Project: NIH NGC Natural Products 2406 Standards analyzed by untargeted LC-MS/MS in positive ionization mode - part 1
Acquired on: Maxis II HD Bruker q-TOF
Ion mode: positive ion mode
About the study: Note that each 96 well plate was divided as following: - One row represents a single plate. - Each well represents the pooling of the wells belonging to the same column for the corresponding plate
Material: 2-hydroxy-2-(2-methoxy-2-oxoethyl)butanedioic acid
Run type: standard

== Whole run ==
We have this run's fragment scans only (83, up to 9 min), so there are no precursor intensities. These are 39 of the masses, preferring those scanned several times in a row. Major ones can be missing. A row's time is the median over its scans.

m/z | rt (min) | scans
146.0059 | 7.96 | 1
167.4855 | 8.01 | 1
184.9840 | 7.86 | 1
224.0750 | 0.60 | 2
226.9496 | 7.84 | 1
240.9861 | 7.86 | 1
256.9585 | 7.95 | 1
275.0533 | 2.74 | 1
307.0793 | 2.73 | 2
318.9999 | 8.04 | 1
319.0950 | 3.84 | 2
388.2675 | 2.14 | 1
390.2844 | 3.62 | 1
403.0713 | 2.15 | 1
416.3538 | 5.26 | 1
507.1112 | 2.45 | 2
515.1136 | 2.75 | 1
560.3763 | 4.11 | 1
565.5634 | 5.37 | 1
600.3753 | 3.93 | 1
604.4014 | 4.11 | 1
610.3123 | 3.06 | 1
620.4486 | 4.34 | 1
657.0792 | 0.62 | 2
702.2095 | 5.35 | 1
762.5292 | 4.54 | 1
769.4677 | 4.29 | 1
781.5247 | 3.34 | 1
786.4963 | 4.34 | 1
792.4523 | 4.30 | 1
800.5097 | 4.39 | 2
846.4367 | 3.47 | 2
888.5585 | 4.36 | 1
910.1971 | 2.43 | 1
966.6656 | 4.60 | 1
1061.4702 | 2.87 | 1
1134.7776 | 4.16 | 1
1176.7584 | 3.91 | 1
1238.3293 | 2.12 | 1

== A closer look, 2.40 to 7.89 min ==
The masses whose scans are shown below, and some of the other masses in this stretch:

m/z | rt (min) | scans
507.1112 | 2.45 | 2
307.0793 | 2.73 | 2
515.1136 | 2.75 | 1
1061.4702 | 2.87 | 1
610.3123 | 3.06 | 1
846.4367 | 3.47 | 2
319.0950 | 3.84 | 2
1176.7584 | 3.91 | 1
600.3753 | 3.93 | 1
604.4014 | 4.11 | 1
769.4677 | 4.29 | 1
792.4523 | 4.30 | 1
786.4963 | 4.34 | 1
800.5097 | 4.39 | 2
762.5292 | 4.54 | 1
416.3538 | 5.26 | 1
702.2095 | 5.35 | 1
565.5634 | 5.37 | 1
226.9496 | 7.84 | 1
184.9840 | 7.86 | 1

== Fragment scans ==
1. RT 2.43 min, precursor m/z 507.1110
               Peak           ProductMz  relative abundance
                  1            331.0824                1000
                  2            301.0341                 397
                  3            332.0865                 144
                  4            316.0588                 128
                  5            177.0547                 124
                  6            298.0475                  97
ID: C23H23O13+; most likely C23H22O13 as [M+H]+. No structure assigned.
Chance of each structure for C23H22O13 [M+H]+: 0.13 7-GlcA tricin, COc1cc(-c2cc(=O)c3c(O)cc(OC4OC(C(=O)O)C(O)C(O)C4O)cc3o2)cc(OC)c1O | 0.87 none of these
Peaks: 177.0547 = C10H9O3+ | 301.0341 = C15H9O7+ | 331.0824 = C17H15O7+

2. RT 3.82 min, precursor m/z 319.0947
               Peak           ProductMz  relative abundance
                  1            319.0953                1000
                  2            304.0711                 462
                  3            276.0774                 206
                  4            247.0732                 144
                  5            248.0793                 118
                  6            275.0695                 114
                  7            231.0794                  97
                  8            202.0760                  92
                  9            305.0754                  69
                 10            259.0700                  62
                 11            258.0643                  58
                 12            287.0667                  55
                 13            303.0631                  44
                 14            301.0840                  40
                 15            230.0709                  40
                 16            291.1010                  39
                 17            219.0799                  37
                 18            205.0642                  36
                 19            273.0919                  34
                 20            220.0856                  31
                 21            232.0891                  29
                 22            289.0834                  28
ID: C20H15O4+; most likely C20H14O4 as [M+H]+. No structure assigned. Likely class: Angucyclines.
Peaks: 205.0642 = C15H9O+ | 219.0799 = C16H11O+ | 231.0794 = C17H11O+ | 247.0732 = C17H11O2+ | 273.0919 = C19H13O2+ | 275.0695 = C18H11O3+ | 289.0834 = C19H13O3+ | 291.1010 = C19H15O3+ | 301.0840 = C20H13O3+ | 303.0631 = C19H11O4+ | 319.0953 = C20H15O4+ precursor

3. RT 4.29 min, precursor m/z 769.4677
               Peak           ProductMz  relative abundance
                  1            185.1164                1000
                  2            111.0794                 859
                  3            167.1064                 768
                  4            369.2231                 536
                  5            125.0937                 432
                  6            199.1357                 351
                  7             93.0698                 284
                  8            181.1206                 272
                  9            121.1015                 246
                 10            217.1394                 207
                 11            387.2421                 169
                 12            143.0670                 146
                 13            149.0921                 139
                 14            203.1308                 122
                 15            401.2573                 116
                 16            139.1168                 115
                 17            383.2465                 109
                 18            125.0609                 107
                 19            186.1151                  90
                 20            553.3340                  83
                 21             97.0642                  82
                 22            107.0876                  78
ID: [M+H]+ of C41H68O13: CCC(O)CC1CCC(C(C)C(=O)OC(C)CC2CCC(C(C)C(=O)OC(C)CC3CCC(C(C)C(=O)OC(C)CC4CCC(C(C)C(=O)O)O4)O3)O2)O1. Likely class: Carboxylic acids and derivatives.
Chance of each structure for C41H68O13 [M+H]+: 1.00 CCC(O)CC1CCC(C(C)C(=O)OC(C)CC2CCC(C(C)C(=O)OC(C)CC3CCC(C(C)C(=O)OC(C)CC4CCC(C(C)C(=O)O)O4)O3)O2)O1 | 0.00 none of these
Peaks: 93.0698 = C7H9+ | 97.0642 = C6H9O+ | 111.0794 = C7H11O+ | 121.1015 = C9H13+ | 125.0609 = C7H9O2+ | 167.1064 = C10H15O2+ | 181.1206 = C11H17O2+ | 185.1164 = C10H17O3+ from *C(C)CC1CCC(C(C)C(=O)O)O1 | 383.2465 = C21H35O6+ | 387.2421 = C20H35O7+ | 401.2573 = C21H37O7+ | 553.3340 = C30H49O9+

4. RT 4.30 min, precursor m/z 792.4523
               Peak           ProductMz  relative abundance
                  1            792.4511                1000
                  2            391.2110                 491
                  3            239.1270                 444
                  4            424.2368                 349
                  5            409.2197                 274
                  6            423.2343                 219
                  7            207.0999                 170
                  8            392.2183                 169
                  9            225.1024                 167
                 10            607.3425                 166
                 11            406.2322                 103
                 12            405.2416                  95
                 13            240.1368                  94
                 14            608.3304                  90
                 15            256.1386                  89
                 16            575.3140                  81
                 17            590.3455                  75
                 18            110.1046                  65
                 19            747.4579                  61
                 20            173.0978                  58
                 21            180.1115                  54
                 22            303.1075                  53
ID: Tentative composition C40H67NNaO13+.
Peaks: 173.0978 = C12H13O+ | 256.1386 = C9H22NO7+ | 575.3140 = C30H48NaO9+ | 792.4511 = C40H67NNaO13+ precursor

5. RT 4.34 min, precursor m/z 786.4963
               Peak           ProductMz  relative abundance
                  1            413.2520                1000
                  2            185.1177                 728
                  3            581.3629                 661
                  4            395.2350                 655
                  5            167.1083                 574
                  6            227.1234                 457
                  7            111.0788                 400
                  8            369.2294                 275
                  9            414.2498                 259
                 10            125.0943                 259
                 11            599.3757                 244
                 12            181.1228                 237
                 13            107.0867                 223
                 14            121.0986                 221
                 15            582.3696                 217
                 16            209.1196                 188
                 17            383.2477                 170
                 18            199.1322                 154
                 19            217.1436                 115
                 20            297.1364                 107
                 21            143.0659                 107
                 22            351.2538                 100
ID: Comes out with scan 3, and together they fit one molecule, C41H68O13, as [M+H]+ there and [M+NH4]+ here. The ion is then C41H72NO13+.
Peaks: 107.0867 = C8H11+ | 111.0788 = C7H11O+ | 125.0943 = C8H13O+ | 167.1083 = C10H15O2+ | 181.1228 = C11H17O2+ | 185.1177 = C10H17O3+ | 199.1322 = C11H19O3+ | 217.1436 = C11H21O4+ | 351.2538 = C21H35O4+ | 369.2294 = C20H33O6+ | 395.2350 = C29H31O+ | 414.2498 = C21H36NO7+ | 581.3629 = C32H53O9+ | 582.3696 = C31H52NO9+ | 599.3757 = C32H55O10+

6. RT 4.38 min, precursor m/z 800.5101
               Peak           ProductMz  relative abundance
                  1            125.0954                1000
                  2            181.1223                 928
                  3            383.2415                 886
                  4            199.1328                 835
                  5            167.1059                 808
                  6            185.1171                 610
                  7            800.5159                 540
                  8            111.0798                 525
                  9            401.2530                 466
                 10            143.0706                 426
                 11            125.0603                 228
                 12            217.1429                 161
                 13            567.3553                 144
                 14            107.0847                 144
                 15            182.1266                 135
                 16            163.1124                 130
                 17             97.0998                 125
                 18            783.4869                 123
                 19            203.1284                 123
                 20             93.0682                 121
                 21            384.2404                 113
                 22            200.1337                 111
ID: C42H74NO13+; most likely C42H70O13 as [M+NH4]+. No structure assigned.
Chance of each structure for C42H70O13 [M+NH4]+: 0.15 CCC(O)CC1CCC(C(C)C(=O)OC(C)CC2CCC(C(C)C(=O)OC(CC)CC3CCC(C(C)C(=O)OC(C)CC4CCC(C(C)C(=O)O)O4)O3)O2)O1 | 0.10 CCC(O)CC1CCC(C(C)C(=O)OC(CC)CC2CCC(C(C)C(=O)OC(C)CC3CCC(C(C)C(=O)OC(C)CC4CCC(C(C)C(=O)O)O4)O3)O2)O1 | 0.75 none of these
Peaks: 93.0682 = C7H9+ | 97.0998 = C7H13+ | 107.0847 = C8H11+ | 111.0798 = C7H11O+ | 125.0603 = C7H9O2+ | 125.0954 = C8H13O+ | 143.0706 = C7H11O3+ | 163.1124 = C11H15O+ | 167.1059 = C10H15O2+ | 181.1223 = C11H17O2+ | 185.1171 = C10H17O3+ | 199.1328 = C11H19O3+ | 203.1284 = C10H19O4+ | 217.1429 = C11H21O4+ | 384.2404 = C20H34NO6+ | 401.2530 = C21H37O7+ | 567.3553 = C31H51O9+ | 783.4869 = C42H71O13+ | 800.5159 = C42H74NO13+ precursor

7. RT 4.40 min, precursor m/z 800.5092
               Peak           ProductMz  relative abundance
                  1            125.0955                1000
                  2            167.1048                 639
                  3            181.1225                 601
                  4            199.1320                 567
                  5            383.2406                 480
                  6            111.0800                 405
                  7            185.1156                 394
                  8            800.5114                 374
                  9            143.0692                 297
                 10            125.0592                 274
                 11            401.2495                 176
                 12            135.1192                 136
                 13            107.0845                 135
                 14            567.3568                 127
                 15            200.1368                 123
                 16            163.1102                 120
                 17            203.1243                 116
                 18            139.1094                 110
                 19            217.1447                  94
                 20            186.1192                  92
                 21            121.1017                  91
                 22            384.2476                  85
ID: C42H74NO13+; most likely C42H70O13 as [M+NH4]+. No structure assigned. Likely class: Carboxylic acids and derivatives.
Chance of each structure for C42H70O13 [M+NH4]+: 0.15 CCC(O)CC1CCC(C(C)C(=O)OC(C)CC2CCC(C(C)C(=O)OC(CC)CC3CCC(C(C)C(=O)OC(C)CC4CCC(C(C)C(=O)O)O4)O3)O2)O1 | 0.10 CCC(O)CC1CCC(C(C)C(=O)OC(CC)CC2CCC(C(C)C(=O)OC(C)CC3CCC(C(C)C(=O)OC(C)CC4CCC(C(C)C(=O)O)O4)O3)O2)O1 | 0.75 none of these
Peaks: 107.0845 = C8H11+ | 111.0800 = C7H11O+ | 121.1017 = C9H13+ | 125.0592 = C7H9O2+ | 125.0955 = C8H13O+ | 143.0692 = C7H11O3+ | 163.1102 = C11H15O+ | 167.1048 = C10H15O2+ | 181.1225 = C11H17O2+ | 185.1156 = C10H17O3+ | 199.1320 = C11H19O3+ | 217.1447 = C11H21O4+ | 567.3568 = C31H51O9+ | 800.5114 = C42H74NO13+ precursor

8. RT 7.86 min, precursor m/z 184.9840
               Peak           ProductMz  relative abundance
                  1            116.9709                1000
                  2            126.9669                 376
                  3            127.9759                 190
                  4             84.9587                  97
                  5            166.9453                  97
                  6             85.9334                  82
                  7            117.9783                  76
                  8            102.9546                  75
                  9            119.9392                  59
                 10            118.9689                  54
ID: Reads as inorganic or metal-containing ion.

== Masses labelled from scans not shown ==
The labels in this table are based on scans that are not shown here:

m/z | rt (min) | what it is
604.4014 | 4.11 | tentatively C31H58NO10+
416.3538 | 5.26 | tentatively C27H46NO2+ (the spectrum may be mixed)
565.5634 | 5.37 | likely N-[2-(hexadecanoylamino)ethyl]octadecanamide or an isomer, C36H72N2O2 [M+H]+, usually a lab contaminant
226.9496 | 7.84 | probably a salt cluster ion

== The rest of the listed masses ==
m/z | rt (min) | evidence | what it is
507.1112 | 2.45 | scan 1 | probably C23H22O13 [M+H]+
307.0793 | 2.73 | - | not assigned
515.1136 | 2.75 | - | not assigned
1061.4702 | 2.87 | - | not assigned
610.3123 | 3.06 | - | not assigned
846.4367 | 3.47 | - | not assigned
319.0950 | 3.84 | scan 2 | probably C20H14O4 [M+H]+
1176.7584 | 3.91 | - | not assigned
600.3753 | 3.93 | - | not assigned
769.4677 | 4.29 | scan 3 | CCC(O)CC1CCC(C(C)C(=O)OC(C)CC2CCC(C(C)C(=O)OC(C)CC3CCC(C(C)C(=O)OC(C)CC4CCC(C(C)C(=O)O)O4)O3)O2)O1, C41H68O13 [M+H]+
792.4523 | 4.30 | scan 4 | tentatively C40H67NNaO13+
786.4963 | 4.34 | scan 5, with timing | probably [M+NH4]+ of the molecule that gives 769.4677 (C41H68O13)
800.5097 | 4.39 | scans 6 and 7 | probably C42H70O13 [M+NH4]+
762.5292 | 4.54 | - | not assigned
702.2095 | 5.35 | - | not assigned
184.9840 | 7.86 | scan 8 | probably an inorganic or metal-containing ion

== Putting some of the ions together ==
- At 4.29 min, 2 masses probably come from one molecule, CCC(O)CC1CCC(C(C)C(=O)OC(C)CC2CCC(C(C)C(=O)OC(C)CC3CCC(C(C)C(=O)OC(C)CC4CCC(C(C)C(=O)O)O4)O3)O2)O1 (C41H68O13): 769.4677 [M+H]+ and 786.4963 [M+NH4]+.